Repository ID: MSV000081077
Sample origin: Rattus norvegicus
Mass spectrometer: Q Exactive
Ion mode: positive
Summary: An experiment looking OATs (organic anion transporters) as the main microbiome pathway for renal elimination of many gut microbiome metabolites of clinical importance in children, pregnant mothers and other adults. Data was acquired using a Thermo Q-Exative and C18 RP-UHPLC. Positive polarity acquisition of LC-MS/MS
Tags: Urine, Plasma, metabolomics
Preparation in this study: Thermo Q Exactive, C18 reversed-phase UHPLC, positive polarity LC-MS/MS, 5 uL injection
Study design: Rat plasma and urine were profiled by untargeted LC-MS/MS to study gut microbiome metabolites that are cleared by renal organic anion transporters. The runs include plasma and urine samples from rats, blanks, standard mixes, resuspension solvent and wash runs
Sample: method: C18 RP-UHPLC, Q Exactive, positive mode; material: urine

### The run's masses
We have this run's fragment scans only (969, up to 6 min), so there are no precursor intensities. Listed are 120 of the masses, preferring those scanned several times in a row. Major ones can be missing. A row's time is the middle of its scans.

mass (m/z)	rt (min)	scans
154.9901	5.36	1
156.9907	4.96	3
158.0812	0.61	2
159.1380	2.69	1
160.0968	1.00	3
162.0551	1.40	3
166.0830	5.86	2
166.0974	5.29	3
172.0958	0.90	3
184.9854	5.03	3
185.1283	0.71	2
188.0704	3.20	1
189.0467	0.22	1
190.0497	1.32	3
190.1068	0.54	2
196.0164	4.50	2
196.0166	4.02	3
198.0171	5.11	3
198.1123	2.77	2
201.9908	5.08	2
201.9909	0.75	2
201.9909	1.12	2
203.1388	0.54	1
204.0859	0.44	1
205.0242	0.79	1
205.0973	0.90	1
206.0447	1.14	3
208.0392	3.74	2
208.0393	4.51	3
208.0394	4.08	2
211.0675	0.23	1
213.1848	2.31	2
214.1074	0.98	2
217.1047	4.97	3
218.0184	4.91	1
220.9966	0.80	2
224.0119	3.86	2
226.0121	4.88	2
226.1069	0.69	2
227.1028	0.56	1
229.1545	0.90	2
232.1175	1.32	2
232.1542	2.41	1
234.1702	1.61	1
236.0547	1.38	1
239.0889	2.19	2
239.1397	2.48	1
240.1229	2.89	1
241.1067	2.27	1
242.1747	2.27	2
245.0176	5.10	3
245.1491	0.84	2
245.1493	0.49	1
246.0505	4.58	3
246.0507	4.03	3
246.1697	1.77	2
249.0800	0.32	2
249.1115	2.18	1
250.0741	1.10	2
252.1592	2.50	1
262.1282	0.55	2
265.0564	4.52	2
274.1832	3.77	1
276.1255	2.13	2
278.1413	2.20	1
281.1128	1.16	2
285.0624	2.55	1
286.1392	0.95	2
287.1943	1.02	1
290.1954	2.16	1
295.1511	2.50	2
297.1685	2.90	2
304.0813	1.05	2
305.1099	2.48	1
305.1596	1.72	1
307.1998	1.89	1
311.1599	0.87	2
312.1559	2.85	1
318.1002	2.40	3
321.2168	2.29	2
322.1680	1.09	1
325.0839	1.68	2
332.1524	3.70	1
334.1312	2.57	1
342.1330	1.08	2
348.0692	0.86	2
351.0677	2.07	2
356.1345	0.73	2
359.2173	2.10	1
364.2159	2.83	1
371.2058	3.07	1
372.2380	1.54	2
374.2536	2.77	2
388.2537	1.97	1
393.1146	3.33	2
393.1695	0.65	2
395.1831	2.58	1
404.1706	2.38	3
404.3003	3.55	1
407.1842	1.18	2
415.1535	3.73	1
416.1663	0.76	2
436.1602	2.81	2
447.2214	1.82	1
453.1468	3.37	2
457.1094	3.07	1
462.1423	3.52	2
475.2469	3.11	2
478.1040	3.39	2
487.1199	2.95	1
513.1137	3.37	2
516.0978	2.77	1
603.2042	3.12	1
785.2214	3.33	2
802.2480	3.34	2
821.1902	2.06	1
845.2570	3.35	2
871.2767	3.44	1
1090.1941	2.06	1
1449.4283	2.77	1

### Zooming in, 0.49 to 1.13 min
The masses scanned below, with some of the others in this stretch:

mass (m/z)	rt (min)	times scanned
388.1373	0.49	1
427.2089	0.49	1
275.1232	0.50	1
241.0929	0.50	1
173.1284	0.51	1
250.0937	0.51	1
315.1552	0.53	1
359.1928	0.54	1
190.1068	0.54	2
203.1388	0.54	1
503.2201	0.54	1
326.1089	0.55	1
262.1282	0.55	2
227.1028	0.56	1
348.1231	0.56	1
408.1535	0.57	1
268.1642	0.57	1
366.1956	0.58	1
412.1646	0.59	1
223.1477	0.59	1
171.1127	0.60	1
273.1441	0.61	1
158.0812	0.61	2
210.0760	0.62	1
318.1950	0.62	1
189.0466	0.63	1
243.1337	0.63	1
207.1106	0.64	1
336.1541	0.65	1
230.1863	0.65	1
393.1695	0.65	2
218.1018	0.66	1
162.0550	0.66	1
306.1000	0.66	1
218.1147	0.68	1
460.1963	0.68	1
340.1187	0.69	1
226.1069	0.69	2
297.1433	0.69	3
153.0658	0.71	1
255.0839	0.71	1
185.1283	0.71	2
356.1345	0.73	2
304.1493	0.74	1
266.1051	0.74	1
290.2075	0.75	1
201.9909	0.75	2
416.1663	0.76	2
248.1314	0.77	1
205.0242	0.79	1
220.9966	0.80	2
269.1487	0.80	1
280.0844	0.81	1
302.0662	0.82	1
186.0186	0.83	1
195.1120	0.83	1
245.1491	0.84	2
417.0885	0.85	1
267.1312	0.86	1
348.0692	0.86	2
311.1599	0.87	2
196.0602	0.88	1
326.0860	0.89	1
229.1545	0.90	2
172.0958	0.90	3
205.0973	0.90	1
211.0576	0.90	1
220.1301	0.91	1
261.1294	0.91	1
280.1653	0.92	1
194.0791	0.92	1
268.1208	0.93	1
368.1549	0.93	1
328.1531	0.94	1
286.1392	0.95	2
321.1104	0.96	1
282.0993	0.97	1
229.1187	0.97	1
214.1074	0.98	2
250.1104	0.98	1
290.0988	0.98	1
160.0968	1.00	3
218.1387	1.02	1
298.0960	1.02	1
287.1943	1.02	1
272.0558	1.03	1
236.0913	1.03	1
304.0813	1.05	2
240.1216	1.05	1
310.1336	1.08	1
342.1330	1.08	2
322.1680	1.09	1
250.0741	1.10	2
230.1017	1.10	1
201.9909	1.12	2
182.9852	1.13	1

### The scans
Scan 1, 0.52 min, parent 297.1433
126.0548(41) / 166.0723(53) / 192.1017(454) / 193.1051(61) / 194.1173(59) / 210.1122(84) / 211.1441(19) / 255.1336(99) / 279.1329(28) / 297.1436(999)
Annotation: C14H21N2O5+; most likely C14H20N2O5 as [M+H]+. No structure assigned. (p = 0.86). Likely class: Carboxylic acids and derivatives.
Fragment ions: 126.0548 = C6H8NO2+ (C8H13NO3 lost); 192.1017 = C11H14NO2+ (C3H7NO3 lost); 194.1173 = C11H16NO2+ (C3H5NO3 lost); 210.1122 = C11H16NO3+ (C3H5NO2 lost); 211.1441 = C11H19N2O2+ (C3H2O3 lost); 255.1336 = C12H19N2O4+ (C2H2O lost); 279.1329 = C14H19N2O4+ (H2O lost); 297.1436 = C14H21N2O5+ precursor
Chance of each structure for C14H20N2O5 [M+H]+: 0.10 CC(=O)NC(CCCCn1cc(O)c(=O)cc1C)C(=O)O (in silico); 0.05 CC(=O)NC(CCCCn1ccc(=O)c(O)c1C)C(=O)O (in silico); 0.03 CC(=O)NC(CCCCNCC(=O)c1ccco1)C(=O)O (in silico); 0.82 something else

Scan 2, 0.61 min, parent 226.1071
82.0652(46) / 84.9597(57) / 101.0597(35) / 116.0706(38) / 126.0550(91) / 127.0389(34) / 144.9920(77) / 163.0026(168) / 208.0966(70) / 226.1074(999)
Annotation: Tentative composition C11H16NO4+. This ion alone may not settle the call. (p = 0.77).
Fragment ions: 82.0652 = C5H8N+ (C6H8O4 lost); 101.0597 = C5H9O2+ (C6H7NO2 lost); 116.0706 = C5H10NO2+ (C6H6O2 lost); 126.0550 = C6H8NO2+ (C5H8O2 lost); 127.0389 = C6H7O3+ (C5H9NO lost); 208.0966 = C11H14NO3+ (H2O lost); 226.1074 = C11H16NO4+ precursor

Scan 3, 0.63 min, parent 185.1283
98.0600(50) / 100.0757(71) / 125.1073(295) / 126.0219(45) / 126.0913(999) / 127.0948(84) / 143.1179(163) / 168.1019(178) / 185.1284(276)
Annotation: Composition C9H17N2O2+; not identified further. (p = 1.00).
Fragment ions: 98.0600 = C5H8NO+ (C4H9NO lost); 100.0757 = C5H10NO+ (C4H7NO lost); 125.1073 = C7H13N2+ (C2H4O2 lost); 126.0913 = C7H12NO+ (C2H5NO lost); 143.1179 = C7H15N2O+ (C2H2O lost); 168.1019 = C9H14NO2+ (NH3 lost); 185.1284 = C9H17N2O2+ precursor

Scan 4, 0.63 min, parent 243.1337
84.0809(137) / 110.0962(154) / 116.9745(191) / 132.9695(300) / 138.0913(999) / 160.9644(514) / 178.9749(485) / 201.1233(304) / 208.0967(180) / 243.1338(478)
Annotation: [M+H]+ of C11H18N2O4; best candidate, uncertain: Naepl, CC(=O)NC(CCCCNC=CC=O)C(=O)O. (p = 0.51).
Fragment ions: 84.0809 = C5H10N+ (C6H9NO4 lost); 110.0962 = C7H12N+ (C4H7NO4 lost); 138.0913 = C8H12NO+ (C3H7NO3 lost); 201.1233 = C9H17N2O3+ (C2H2O lost); 208.0967 = C11H14NO3+ (H2O + NH3 lost); 243.1338 = C11H19N2O4+ precursor
Chance of each structure for C11H18N2O4 [M+H]+: 0.51 Naepl, CC(=O)NC(CCCCNC=CC=O)C(=O)O; 0.49 something else

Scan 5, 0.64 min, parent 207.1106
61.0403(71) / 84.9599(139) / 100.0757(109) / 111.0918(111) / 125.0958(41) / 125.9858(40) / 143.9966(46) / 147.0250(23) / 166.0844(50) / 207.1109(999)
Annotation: C9H16N2NaO2+; most likely C9H16N2O2 as [M+Na]+. No structure assigned. This ion alone may not settle the call. (p = 0.75).
Fragment ions: 100.0757 = C5H10NO+ (C4H6NNaO lost); 111.0918 = C6H11N2+ (C3H5NaO2 lost); 125.0958 = C8H13O+ (CH3N2NaO lost); 166.0844 = C7H13NNaO2+ (C2H3N lost); 207.1109 = C9H16N2NaO2+ precursor

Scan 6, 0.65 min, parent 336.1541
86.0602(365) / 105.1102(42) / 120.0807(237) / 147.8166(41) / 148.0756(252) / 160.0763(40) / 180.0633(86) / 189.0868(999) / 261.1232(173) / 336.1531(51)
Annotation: C16H22N3O5+; most likely C16H21N3O5 as [M+H]+. No structure assigned. (p = 0.96).
Fragment ions: 86.0602 = C4H8NO+; 120.0807 = C8H10N+; 148.0756 = C9H10NO+ (C7H12N2O4 lost); 189.0868 = C7H13N2O4+ (C9H9NO lost); 261.1232 = C14H17N2O3+ (C2H5NO2 lost); 336.1531 = C16H22N3O5+ precursor
Chance of each structure for C16H21N3O5 [M+H]+: 0.22 NC(Cc1ccccc1)C(=O)N1CC(O)CC1C(=O)NCC(=O)O (in silico); 0.78 something else

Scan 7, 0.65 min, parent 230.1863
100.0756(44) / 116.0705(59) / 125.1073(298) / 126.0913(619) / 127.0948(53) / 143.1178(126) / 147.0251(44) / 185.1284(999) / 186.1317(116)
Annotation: Composition C11H24N3O2+; not identified further. (p = 0.98).
Fragment ions: 100.0756 = C5H10NO+ (C6H14N2O lost); 116.0705 = C5H10NO2+ (C6H14N2 lost); 125.1073 = C7H13N2+ (C4H11NO2 lost); 126.0913 = C7H12NO+ (C4H12N2O lost); 143.1178 = C7H15N2O+ (C4H9NO lost); 185.1284 = C9H17N2O2+ (C2H7N lost)

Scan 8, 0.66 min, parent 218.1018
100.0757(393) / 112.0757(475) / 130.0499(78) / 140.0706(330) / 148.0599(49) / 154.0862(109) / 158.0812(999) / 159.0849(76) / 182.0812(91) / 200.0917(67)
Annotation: C9H16NO5+; most likely C9H15NO5 as [M+H]+. No structure assigned. (p = 0.80).
Fragment ions: 100.0757 = C5H10NO+ (C4H6O4 lost); 112.0757 = C6H10NO+ (C3H6O4 lost); 130.0499 = C5H8NO3+ (C4H8O2 lost); 140.0706 = C7H10NO2+ (C2H6O3 lost); 148.0599 = C5H10NO4+ (C4H6O lost); 154.0862 = C8H12NO2+ (CH2O2 + H2O lost); 158.0812 = C7H12NO3+ (C2H4O2 lost); 182.0812 = C9H12NO3+ (2 H2O lost); 200.0917 = C9H14NO4+ (H2O lost)

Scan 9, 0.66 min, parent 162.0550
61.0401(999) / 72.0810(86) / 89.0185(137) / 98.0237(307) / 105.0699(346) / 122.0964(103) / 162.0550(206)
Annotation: Tentative composition C9H8NO2+. This ion alone may not settle the call. Much of the strong signal is not assigned to this ion.

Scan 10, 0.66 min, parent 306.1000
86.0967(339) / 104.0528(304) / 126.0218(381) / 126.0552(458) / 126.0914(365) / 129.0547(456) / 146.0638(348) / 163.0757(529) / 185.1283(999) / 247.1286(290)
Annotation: By mass alone: 126.0552 C6H8NO2+, 86.0967 C5H12N+. Ranked ion formulas (unconfirmed): C14H17N3O3P+ 0.09.

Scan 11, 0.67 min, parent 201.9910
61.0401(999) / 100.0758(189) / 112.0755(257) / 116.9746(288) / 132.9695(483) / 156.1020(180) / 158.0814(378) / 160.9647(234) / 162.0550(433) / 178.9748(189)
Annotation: Not annotated.

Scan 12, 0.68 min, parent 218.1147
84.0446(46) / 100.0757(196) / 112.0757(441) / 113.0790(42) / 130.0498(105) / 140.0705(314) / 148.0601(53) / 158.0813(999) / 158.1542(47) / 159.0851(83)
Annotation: By mass alone: 158.0813 C7H12NO3+, 130.0498 C5H8NO3+.

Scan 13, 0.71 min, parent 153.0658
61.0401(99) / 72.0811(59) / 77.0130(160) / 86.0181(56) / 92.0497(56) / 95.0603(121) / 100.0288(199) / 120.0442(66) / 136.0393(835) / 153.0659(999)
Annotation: [M+H]+ of C7H8N2O2; best candidate, uncertain: N1-Methyl-4-pyridone-3-carboxamide, Cn1ccc(=O)c(C(N)=O)c1. (p = 0.57).
Fragment ions: 77.0130 = C4HN2+ (C3H8O2 lost); 92.0497 = C6H6N+ (CH3NO2 lost); 95.0603 = C5H7N2+ (C2H2O2 lost); 136.0393 = C7H6NO2+ (NH3 lost); 153.0659 = C7H9N2O2+ precursor
Chance of each structure for C7H8N2O2 [M+H]+: 0.57 N1-Methyl-4-pyridone-3-carboxamide, Cn1ccc(=O)c(C(N)=O)c1; 0.43 something else

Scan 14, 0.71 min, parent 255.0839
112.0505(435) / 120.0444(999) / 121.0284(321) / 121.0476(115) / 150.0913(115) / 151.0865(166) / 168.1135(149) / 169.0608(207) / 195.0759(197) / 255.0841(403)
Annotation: Composition C10H16NaO6+; not identified further. This ion alone may not settle the call.

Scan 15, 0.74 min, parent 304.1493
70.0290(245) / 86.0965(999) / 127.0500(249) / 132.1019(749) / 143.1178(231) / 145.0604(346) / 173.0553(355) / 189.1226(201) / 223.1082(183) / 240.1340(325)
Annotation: C12H22N3O6+; most likely C12H21N3O6 as [M+H]+. No structure assigned. (p = 0.96).
Fragment ions: 70.0290 = C3H4NO+; 86.0965 = C5H12N+; 127.0500 = C5H7N2O2+ (C7H15NO4 lost); 132.1019 = C6H14NO2+ (C6H8N2O4 lost); 143.1178 = C7H15N2O+ (C5H7NO5 lost); 145.0604 = C5H9N2O3+ (C7H13NO3 lost); 173.0553 = C6H9N2O4+ (C6H13NO2 lost); 189.1226 = C8H17N2O3+ (C4H5NO3 lost); 223.1082 = C11H15N2O3+; 240.1340 = C11H18N3O3+ (CH2O2 + H2O lost)
Chance of each structure for C12H21N3O6 [M+H]+: 0.16 Asp-Gly-Leu, CC(C)CC(NC(=O)CNC(=O)C(N)CC(=O)O)C(=O)O; 0.09 Asp-Gly-Ile, CCC(C)C(NC(=O)CNC(=O)C(N)CC(=O)O)C(=O)O; 0.75 something else

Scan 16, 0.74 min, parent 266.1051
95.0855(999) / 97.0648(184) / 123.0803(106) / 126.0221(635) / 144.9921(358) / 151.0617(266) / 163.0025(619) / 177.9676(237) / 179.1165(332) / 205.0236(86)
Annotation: Tentative composition C10H20NO5S+. This ion alone may not settle the call. (p = 0.83).
Fragment ions: 95.0855 = C7H11+ (C3H9NO5S lost); 97.0648 = C6H9O+ (C4H11NO4S lost); 123.0803 = C8H11O+; 126.0221 = C2H8NO3S+ (C8H12O2 lost)

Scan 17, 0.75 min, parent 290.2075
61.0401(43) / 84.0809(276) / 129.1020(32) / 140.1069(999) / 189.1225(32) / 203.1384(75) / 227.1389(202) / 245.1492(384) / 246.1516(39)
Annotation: Tentative composition C13H28N3O4+. (p = 0.79).
Fragment ions: 84.0809 = C5H10N+; 140.1069 = C8H14NO+ (C5H14N2O3 lost); 203.1384 = C9H19N2O3+ (C4H9NO lost); 227.1389 = C11H19N2O3+; 245.1492 = C11H21N2O4+ (C2H7N lost)

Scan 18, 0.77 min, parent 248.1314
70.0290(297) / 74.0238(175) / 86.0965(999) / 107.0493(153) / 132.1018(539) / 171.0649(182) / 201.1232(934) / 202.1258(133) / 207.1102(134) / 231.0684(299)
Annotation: C10H19N2O5+; most likely C10H18N2O5 as [M+H]+. No structure assigned. What was isolated is the M+1 isotope of that ion. (p = 0.82)

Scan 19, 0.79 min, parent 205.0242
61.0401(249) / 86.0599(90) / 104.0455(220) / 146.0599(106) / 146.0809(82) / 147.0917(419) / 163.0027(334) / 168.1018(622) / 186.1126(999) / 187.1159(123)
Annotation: Unknown.

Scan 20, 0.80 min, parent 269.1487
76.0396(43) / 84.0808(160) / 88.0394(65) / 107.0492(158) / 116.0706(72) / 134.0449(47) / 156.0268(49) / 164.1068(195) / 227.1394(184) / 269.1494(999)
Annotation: Tentative composition C13H21N2O4+. (p = 0.75).
Fragment ions: 76.0396 = C2H6NO2+ (C11H15NO2 lost); 84.0808 = C5H10N+ (C8H11NO4 lost); 88.0394 = C3H6NO2+ (C10H15NO2 lost); 107.0492 = C7H7O+ (C6H14N2O3 lost); 116.0706 = C5H10NO2+ (C8H11NO2 lost); 134.0449 = C4H8NO4+ (C9H13N lost); 164.1068 = C10H14NO+ (C3H7NO3 lost); 227.1394 = C11H19N2O3+ (C2H2O lost); 269.1494 = C13H21N2O4+ precursor
Chance of each structure for C13H20N2O4 [M+H]+: 0.33 CC(=O)NC(CCCCNCc1ccco1)C(=O)O; 0.67 something else

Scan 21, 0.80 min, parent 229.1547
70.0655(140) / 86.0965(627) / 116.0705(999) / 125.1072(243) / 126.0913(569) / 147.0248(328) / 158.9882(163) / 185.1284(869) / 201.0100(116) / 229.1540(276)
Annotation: C11H21N2O3+; most likely C11H20N2O3 as [M+H]+. No structure assigned. (p = 0.92).
Fragment ions: 70.0655 = C4H8N+ (C7H13NO3 lost); 86.0965 = C5H12N+ (C6H9NO3 lost); 116.0705 = C5H10NO2+ (C6H11NO lost); 125.1072 = C7H13N2+ (C4H8O3 lost); 126.0913 = C7H12NO+ (C4H9NO2 lost); 185.1284 = C9H17N2O2+ (C2H4O lost); 229.1540 = C11H21N2O3+ precursor
Chance of each structure for C11H20N2O3 [M+H]+: 0.07 H-Ile-Pro-OH, CCC(C)C(N)C(=O)N1CCCC1C(=O)O; 0.05 Leucylproline, CC(C)CC(N)C(=O)N1CCCC1C(=O)O; 0.88 something else

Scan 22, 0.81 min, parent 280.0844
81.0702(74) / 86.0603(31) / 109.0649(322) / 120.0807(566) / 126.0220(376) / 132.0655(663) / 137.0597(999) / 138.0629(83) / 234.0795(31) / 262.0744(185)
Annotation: Tentatively the lipid FA 8:2;O2 amide of taurine (C10H17NO6S, [M+H]+). (p = 0.58).
Fragment ions: 81.0702 = C6H9+ (C4H9NO6S lost); 109.0649 = C7H9O+ (C3H9NO5S lost); 120.0807 = C8H10N+; 126.0220 = C2H8NO3S+ (C8H10O3 lost); 132.0655 = C5H10NO3+ (C5H8O3S lost); 137.0597 = C8H9O2+; 262.0744 = C10H16NO5S+ (H2O lost)

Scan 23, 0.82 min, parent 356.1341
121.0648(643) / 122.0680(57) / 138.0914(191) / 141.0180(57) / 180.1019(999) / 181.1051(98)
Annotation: C16H22NO8+; most likely C16H21NO8 as [M+H]+. No structure assigned. (p = 1.00).
Fragment ions: 121.0648 = C8H9O+; 138.0914 = C8H12NO+; 141.0180 = C6H5O4+; 180.1019 = C10H14NO2+ (C6H8O6 lost)
Chance of each structure for C16H21NO8 [M+H]+: 0.21 CC(=O)NCCc1ccc(OC2OC(C(=O)O)C(O)C(O)C2O)cc1 (in silico); 0.79 something else

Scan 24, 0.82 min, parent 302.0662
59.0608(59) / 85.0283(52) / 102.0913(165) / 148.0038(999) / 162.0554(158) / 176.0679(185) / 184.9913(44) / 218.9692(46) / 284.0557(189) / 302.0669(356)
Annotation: Elutes with scan 22, and together they fit one molecule, C10H17NO6S, as [M+H]+ there and [M+Na]+ here. So this ion is probably C10H17NNaO6S+.
Fragment ions: 85.0283 = C4H5O2+; 102.0913 = C5H12NO+ (C5H5NaO5S lost); 162.0554 = C9H8NO2+; 176.0679 = C8H11NNaO2+ (C2H6O4S lost); 184.9913 = C7H5O4S+; 284.0557 = C10H15NNaO5S+ (H2O lost); 302.0669 = C10H17NNaO6S+ precursor

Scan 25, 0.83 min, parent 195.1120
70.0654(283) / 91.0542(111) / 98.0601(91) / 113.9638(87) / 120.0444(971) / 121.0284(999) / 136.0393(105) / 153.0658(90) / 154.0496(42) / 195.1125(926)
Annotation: C10H15N2O2+; most likely C10H14N2O2 as [M+H]+. No structure assigned. (p = 0.73).
Fragment ions: 70.0654 = C4H8N+ (C6H7NO2 lost); 91.0542 = C7H7+ (C3H8N2O2 lost); 98.0601 = C5H8NO+ (C5H7NO lost); 120.0444 = C7H6NO+ (C3H9NO lost); 121.0284 = C7H5O2+ (C3H10N2 lost); 136.0393 = C7H6NO2+ (C3H9N lost); 153.0658 = C7H9N2O2+ (C3H6 lost); 195.1125 = C10H15N2O2+ precursor
Chance of each structure for C10H14N2O2 [M+H]+: 0.09 N-(3-aminopropyl)-4-hydroxybenzamide, NCCCNC(=O)c1ccc(O)cc1; 0.04 4-amino-N-(3-hydroxypropyl)benzamide, Nc1ccc(C(=O)NCCCO)cc1; 0.87 something else

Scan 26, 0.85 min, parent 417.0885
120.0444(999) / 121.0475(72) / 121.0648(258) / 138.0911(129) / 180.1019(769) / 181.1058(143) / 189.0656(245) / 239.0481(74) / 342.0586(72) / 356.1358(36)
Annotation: Ranked ion formulas (unconfirmed): C15H21N4O6S2+ 0.14.

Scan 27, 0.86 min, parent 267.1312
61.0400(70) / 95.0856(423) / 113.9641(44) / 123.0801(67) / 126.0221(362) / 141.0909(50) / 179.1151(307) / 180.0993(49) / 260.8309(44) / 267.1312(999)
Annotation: C11H20N2NaO4+; most likely C11H20N2O4 as [M+Na]+. No structure assigned. (p = 0.90). Likely class: Carboxylic acids and derivatives. This ion alone may not settle the call.
Fragment ions: 95.0856 = C7H11+ (C4H9N2NaO4 lost); 123.0801 = C8H11O+ (C3H9N2NaO3 lost); 141.0909 = C8H13O2+ (C3H7N2NaO2 lost); 179.1151 = C8H16N2NaO+ (C3H4O3 lost); 180.0993 = C8H15NNaO2+ (C3H5NO2 lost); 267.1312 = C11H20N2NaO4+ precursor

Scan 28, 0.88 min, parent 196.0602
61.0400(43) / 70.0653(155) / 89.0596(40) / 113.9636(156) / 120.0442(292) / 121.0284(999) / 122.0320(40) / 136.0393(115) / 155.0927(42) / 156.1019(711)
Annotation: C9H10NO4+; most likely C9H9NO4 as [M+H]+. No structure assigned. (p = 0.98).
Fragment ions: 120.0442 = C7H6NO+ (C2H4O3 lost); 121.0284 = C7H5O2+ (C2H5NO2 lost); 136.0393 = C7H6NO2+ (C2H4O2 lost)

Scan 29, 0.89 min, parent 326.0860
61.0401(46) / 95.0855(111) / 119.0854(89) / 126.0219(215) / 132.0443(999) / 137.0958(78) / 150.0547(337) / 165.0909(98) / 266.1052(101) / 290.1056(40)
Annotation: Tentative composition C14H16NO8+. (p = 0.64).
Fragment ions: 95.0855 = C7H11+; 119.0854 = C9H11+; 132.0443 = C8H6NO+ (C6H10O7 lost); 137.0958 = C9H13O+ (C5H3NO7 lost); 150.0547 = C8H8NO2+ (C6H8O6 lost); 165.0909 = C10H13O2+ (C4H3NO6 lost)

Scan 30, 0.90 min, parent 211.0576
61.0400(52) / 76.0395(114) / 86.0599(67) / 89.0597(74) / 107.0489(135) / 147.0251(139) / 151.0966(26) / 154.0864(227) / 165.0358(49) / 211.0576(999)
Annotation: Composition C8H12NaO5+; not identified further. This ion alone may not settle the call.

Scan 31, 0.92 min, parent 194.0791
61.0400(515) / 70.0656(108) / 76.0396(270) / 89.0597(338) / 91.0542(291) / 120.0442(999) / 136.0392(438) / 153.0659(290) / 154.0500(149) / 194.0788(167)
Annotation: C8H13NNaO3+; most likely C8H13NO3 as [M+Na]+. No structure assigned. This ion alone may not settle the call. (p = 0.85).
Fragment ions: 70.0656 = C4H8N+ (C4H5NaO3 lost); 76.0396 = C2H6NO2+ (C6H7NaO lost); 89.0597 = C4H9O2+ (C4H4NNaO lost); 91.0542 = C7H7+; 120.0442 = C7H6NO+; 194.0788 = C8H13NNaO3+ precursor

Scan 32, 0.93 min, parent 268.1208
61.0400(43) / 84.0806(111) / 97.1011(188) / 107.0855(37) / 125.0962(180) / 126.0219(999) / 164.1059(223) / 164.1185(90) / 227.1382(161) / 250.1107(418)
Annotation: C10H22NO5S+; most likely C10H21NO5S as [M+H]+. No structure assigned. (p = 0.94).
Fragment ions: 84.0806 = C5H10N+ (C5H12O5S lost); 97.1011 = C7H13+ (C3H9NO5S lost); 125.0962 = C8H13O+; 126.0219 = C2H8NO3S+ (C8H14O2 lost); 250.1107 = C10H20NO4S+ (H2O lost)

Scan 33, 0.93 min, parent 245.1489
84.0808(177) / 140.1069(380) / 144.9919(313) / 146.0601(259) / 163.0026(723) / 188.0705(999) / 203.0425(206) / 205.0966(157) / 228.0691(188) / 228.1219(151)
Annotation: Appears at about the same time as scan 27, and the two masses fit one molecule, C11H20N2O4, as [M+Na]+ there and [M+H]+ here. So this ion is probably C11H21N2O4+.

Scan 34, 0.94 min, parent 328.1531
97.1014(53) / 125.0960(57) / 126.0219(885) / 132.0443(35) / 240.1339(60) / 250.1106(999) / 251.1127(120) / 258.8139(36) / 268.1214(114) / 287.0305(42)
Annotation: By mass alone: 97.1014 C7H13+. Ranked ion formulas (unconfirmed): C11H26N3O6S+ 0.10.

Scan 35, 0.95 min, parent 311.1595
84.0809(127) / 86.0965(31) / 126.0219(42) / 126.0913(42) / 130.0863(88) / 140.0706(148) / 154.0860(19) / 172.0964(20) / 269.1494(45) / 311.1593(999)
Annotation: C15H23N2O5+; most likely C15H22N2O5 as [M+H]+. No structure assigned. (p = 0.96). Likely class: Carboxylic acids and derivatives.
Fragment ions: 84.0809 = C5H10N+; 86.0965 = C5H12N+; 126.0913 = C7H12NO+ (C8H11NO4 lost); 130.0863 = C6H12NO2+ (C9H11NO3 lost); 140.0706 = C7H10NO2+ (C8H13NO3 lost); 154.0860 = C8H12NO2+ (C7H11NO3 lost); 172.0964 = C8H14NO3+ (C7H9NO2 lost); 269.1494 = C13H21N2O4+ (C2H2O lost); 311.1593 = C15H23N2O5+ precursor
Chance of each structure for C15H22N2O5 [M+H]+: 0.07 COc1cn(CCCCC(NC(C)=O)C(=O)O)c(C)cc1=O (in silico); 0.03 CCc1c(O)c(=O)ccn1CCCCC(NC(C)=O)C(=O)O (in silico); 0.90 something else

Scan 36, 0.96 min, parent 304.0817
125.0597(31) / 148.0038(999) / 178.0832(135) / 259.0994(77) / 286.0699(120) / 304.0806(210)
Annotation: C10H19NNaO6S+; most likely C10H19NO6S as [M+Na]+. No structure assigned. (p = 0.93). Likely class: Fatty Acyls.
Fragment ions: 178.0832 = C8H13NNaO2+ (C2H6O4S lost); 304.0806 = C10H19NNaO6S+ precursor
Chance of each structure for C10H19NO6S [M+Na]+: 0.14 O=C(O)CCCCCCC(=O)NCCS(=O)(=O)O (in silico); 0.86 something else

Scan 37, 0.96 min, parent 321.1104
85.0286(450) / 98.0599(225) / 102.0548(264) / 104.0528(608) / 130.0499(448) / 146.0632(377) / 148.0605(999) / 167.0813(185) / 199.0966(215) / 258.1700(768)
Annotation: C12H21N2O6S+; most likely C12H20N2O6S as [M+H]+. No structure assigned. (p = 0.79).
Fragment ions: 85.0286 = C4H5O2+; 98.0599 = C5H8NO+; 102.0548 = C4H8NO2+; 104.0528 = C4H10NS+; 130.0499 = C5H8NO3+ (C7H13NO3S lost); 146.0632 = C6H12NOS+ (C6H9NO5 lost); 148.0605 = C5H10NO4+ (C7H11NO2S lost); 167.0813 = C8H11N2O2+ (C4H10O4S lost); 199.0966 = C10H15O4+ (C2H6N2O2S lost)
Chance of each structure for C12H20N2O6S [M+H]+: 0.20 CSCCC(NC(C)=O)C(=O)NC(CCC(=O)O)C(=O)O (in silico); 0.80 something else

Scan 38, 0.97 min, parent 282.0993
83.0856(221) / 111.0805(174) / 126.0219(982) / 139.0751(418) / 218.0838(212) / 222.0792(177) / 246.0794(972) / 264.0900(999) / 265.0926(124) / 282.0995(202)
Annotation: Elutes with scan 36, and together they fit one molecule, C10H19NO6S, as [M+Na]+ there and [M+H]+ here. So this ion is probably C10H20NO6S+.
Fragment ions: 83.0856 = C6H11+ (C4H9NO6S lost); 111.0805 = C7H11O+ (C3H9NO5S lost); 126.0219 = C2H8NO3S+ (C8H12O3 lost); 139.0751 = C8H11O2+; 218.0838 = C9H16NO3S+ (CH2O2 + H2O lost); 222.0792 = C8H16NO4S+ (C2H4O2 lost); 246.0794 = C10H16NO4S+ (2 H2O lost); 264.0900 = C10H18NO5S+ (H2O lost); 282.0995 = C10H20NO6S+ precursor

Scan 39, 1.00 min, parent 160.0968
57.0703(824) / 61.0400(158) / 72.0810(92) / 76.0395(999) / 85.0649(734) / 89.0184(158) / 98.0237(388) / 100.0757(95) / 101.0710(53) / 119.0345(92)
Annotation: C7H14NO3+; most likely C7H13NO3 as [M+H]+. No structure assigned. (p = 0.95). Likely class: Carboxylic acids and derivatives.
Fragment ions: 57.0703 = C4H9+ (C3H5NO3 lost); 72.0810 = C4H10N+ (C3H4O3 lost); 76.0395 = C2H6NO2+ (C5H8O lost); 85.0649 = C5H9O+ (C2H5NO2 lost); 98.0237 = C4H4NO2+; 100.0757 = C5H10NO+ (C2H4O2 lost)
Chance of each structure for C7H13NO3 [M+H]+: 0.20 Gly-C5:0, CCCCC(=O)NCC(=O)O; 0.08 Isovalerylglycine, CC(C)CC(=O)NCC(=O)O; 0.72 something else

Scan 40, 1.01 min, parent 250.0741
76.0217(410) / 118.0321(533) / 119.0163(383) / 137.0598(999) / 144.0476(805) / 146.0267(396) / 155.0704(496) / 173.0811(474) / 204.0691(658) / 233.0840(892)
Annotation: C9H16NO5S+; most likely C9H15NO5S as [M+H]+. No structure assigned. (p = 0.96).
Fragment ions: 76.0217 = C2H6NS+ (C7H10O5 lost); 118.0321 = C4H8NOS+ (C5H8O4 lost); 119.0163 = C4H7O2S+ (C5H9NO3 lost); 137.0598 = C8H9O2+; 144.0476 = C6H10NOS+ (C3H6O4 lost); 146.0267 = C5H8NO2S+ (C4H8O3 lost); 155.0704 = C8H11O3+ (CH5NO2S lost); 173.0811 = C8H13O4+ (CH3NOS lost); 204.0691 = C8H14NO3S+ (CH2O2 lost)
Chance of each structure for C9H15NO5S [M+H]+: 0.15 CC(=O)NC(CSCC(C)C(=O)O)C(=O)O; 0.10 3-[(2R)-2-acetamido-2-carboxyethyl]sulfanylbutanoic acid, CC(=O)NC(CSC(C)CC(=O)O)C(=O)O; 0.75 something else

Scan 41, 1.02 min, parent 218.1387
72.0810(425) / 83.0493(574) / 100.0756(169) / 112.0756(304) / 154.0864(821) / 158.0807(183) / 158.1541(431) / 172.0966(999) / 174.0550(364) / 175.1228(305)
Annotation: Composition C10H20NO4+; not identified further. (p = 1.00).
Fragment ions: 72.0810 = C4H10N+ (C6H10O4 lost); 83.0493 = C5H7O+ (C5H13NO3 lost); 100.0756 = C5H10NO+ (C5H10O3 lost); 112.0756 = C6H10NO+ (C4H10O3 lost); 154.0864 = C8H12NO2+; 158.0807 = C7H12NO3+ (C3H8O lost); 172.0966 = C8H14NO3+ (C2H6O lost)

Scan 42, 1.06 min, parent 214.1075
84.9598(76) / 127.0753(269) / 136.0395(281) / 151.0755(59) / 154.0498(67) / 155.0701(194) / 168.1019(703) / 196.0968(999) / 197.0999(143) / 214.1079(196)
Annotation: Composition C10H16NO4+; not identified further. (p = 1.00).
Fragment ions: 127.0753 = C7H11O2+ (C3H5NO2 lost); 136.0395 = C7H6NO2+; 151.0755 = C9H11O2+ (CH5NO2 lost); 154.0498 = C7H8NO3+ (C3H8O lost); 155.0701 = C8H11O3+ (C2H5NO lost); 168.1019 = C9H14NO2+ (CH2O2 lost); 196.0968 = C10H14NO3+ (H2O lost); 214.1079 = C10H16NO4+ precursor

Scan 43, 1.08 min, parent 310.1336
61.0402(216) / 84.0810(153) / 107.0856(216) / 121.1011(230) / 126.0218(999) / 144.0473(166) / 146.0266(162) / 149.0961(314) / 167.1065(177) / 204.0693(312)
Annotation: By mass alone: 107.0856 C8H11+, 84.0810 C5H10N+.

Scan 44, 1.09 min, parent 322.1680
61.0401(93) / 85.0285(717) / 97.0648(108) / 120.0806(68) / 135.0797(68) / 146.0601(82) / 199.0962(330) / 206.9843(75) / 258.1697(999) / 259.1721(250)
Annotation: Tentative composition C14H28NO5S+. (p = 0.58).
Fragment ions: 85.0285 = C4H5O2+; 97.0648 = C6H9O+; 120.0806 = C8H10N+; 135.0797 = C9H11O+; 146.0601 = C9H8NO+; 199.0962 = C10H15O4+; 258.1697 = C13H24NO4+ (CH4OS lost)

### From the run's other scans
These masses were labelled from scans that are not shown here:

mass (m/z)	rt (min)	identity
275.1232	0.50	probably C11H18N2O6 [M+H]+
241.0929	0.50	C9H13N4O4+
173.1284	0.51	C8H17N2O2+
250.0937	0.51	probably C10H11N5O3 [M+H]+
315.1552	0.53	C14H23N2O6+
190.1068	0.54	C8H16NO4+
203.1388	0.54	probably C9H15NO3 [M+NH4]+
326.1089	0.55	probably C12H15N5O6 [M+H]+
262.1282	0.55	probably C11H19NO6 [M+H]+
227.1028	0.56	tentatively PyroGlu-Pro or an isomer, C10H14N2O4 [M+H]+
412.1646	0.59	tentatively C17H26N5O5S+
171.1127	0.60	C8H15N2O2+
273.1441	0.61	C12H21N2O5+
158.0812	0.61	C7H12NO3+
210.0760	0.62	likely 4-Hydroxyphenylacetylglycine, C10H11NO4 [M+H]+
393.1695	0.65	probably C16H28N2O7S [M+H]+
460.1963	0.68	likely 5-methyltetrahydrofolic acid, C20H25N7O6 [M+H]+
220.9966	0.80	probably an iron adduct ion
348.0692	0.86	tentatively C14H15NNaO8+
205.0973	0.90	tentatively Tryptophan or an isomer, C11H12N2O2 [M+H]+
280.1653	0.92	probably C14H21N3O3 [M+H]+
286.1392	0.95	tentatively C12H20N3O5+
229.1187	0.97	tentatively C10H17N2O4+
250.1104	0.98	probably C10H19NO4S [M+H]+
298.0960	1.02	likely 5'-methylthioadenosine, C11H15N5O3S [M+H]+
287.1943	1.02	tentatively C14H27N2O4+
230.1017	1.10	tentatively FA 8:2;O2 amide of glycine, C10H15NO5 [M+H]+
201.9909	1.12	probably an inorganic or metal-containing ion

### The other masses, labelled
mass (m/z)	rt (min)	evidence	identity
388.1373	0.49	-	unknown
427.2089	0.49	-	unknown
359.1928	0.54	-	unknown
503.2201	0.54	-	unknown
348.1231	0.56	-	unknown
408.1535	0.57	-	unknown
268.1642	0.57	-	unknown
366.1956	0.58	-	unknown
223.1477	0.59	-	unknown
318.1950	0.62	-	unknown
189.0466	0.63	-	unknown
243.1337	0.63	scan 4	tentatively Naepl, C11H18N2O4 [M+H]+
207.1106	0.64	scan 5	probably C9H16N2O2 [M+Na]+
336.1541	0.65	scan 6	probably C16H21N3O5 [M+H]+
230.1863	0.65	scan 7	C11H24N3O2+
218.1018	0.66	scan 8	probably C9H15NO5 [M+H]+
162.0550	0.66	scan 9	tentatively C9H8NO2+ (the spectrum may be mixed)
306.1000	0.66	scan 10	unknown
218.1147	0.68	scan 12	unknown
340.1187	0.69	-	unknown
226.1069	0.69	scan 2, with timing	probably [M+H-NH3]+ of the molecule that gives 243.1337 (tentatively Naepl)
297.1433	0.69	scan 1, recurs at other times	probably C14H20N2O5 [M+H]+ (perhaps background, or a peak's tail)
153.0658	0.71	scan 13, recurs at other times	tentatively N1-Methyl-4-pyridone-3-carboxamide, C7H8N2O2 [M+H]+ (perhaps background, or a peak's tail)
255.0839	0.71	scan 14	probably C10H16NaO6+
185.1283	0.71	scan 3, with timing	probably [M+H]+ of the molecule that gives 207.1106 (C9H16N2O2)
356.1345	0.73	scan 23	probably C16H21NO8 [M+H]+
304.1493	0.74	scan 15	probably C12H21N3O6 [M+H]+
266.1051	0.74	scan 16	tentatively C10H20NO5S+
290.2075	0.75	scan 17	tentatively C13H28N3O4+
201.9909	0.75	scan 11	unknown
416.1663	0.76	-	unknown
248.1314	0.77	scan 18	perhaps an isotope peak of C10H19N2O5+
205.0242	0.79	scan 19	unknown
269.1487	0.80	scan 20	tentatively C13H21N2O4+
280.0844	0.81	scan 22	tentatively FA 8:2;O2 amide of taurine, C10H17NO6S [M+H]+
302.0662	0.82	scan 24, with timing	probably [M+Na]+ of the molecule that gives 280.0844 (tentatively FA 8:2;O2 amide of taurine)
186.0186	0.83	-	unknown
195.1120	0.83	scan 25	probably C10H14N2O2 [M+H]+
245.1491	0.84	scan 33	probably C11H20N2O4 [M+H]+ (the spectrum may be mixed)
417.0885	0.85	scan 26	unknown
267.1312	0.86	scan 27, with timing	probably [M+Na]+ of the molecule that gives 245.1491 (C11H20N2O4)
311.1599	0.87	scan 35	probably C15H22N2O5 [M+H]+
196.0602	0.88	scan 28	probably C9H9NO4 [M+H]+
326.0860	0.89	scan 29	tentatively C14H16NO8+
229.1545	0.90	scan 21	probably C11H20N2O3 [M+H]+
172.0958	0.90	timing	probably [M+H]+ of the molecule that gives 194.0791 (C8H13NO3)
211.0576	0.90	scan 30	probably C8H12NaO5+
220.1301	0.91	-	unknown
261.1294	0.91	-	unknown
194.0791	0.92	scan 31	probably C8H13NO3 [M+Na]+
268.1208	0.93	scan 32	probably C10H21NO5S [M+H]+
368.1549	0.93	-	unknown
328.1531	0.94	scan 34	unknown
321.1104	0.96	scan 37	probably C12H20N2O6S [M+H]+
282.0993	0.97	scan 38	probably C10H19NO6S [M+H]+
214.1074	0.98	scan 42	C10H16NO4+
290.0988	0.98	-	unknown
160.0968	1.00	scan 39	probably C7H13NO3 [M+H]+
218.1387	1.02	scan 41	C10H20NO4+
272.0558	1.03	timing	probably [M+Na]+ of the molecule that gives 250.0741 (C9H15NO5S)
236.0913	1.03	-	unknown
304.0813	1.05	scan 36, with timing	probably [M+Na]+ of the molecule that gives 282.0993 (C10H19NO6S)
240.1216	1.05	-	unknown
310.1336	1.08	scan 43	unknown
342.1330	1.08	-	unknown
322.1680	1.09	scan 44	tentatively C14H28NO5S+
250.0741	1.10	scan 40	probably C9H15NO5S [M+H]+
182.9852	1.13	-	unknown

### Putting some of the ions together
- At 0.63 min, 2 masses probably come from one molecule, tentatively Naepl (C11H18N2O4): 243.1337 [M+H]+ and 226.1069 [M+H-NH3]+.
- At 0.64 min, 2 masses probably come from one molecule, C9H16N2O2: 207.1106 [M+Na]+ and 185.1283 [M+H]+.
- At 0.81 min, 2 masses probably come from one molecule, tentatively FA 8:2;O2 amide of taurine (C10H17NO6S): 280.0844 [M+H]+ and 302.0662 [M+Na]+.
- At 0.84 min, 2 masses probably come from one molecule, C11H20N2O4: 245.1491 [M+H]+ and 267.1312 [M+Na]+.
- At 0.92 min, 2 masses probably come from one molecule, C8H13NO3: 194.0791 [M+Na]+ and 172.0958 [M+H]+.
- At 0.97 min, 2 masses probably come from one molecule, C10H19NO6S: 282.0993 [M+H]+ and 304.0813 [M+Na]+.
- At 1.10 min, 2 masses probably come from one molecule, C9H15NO5S: 250.0741 [M+H]+ and 272.0558 [M+Na]+.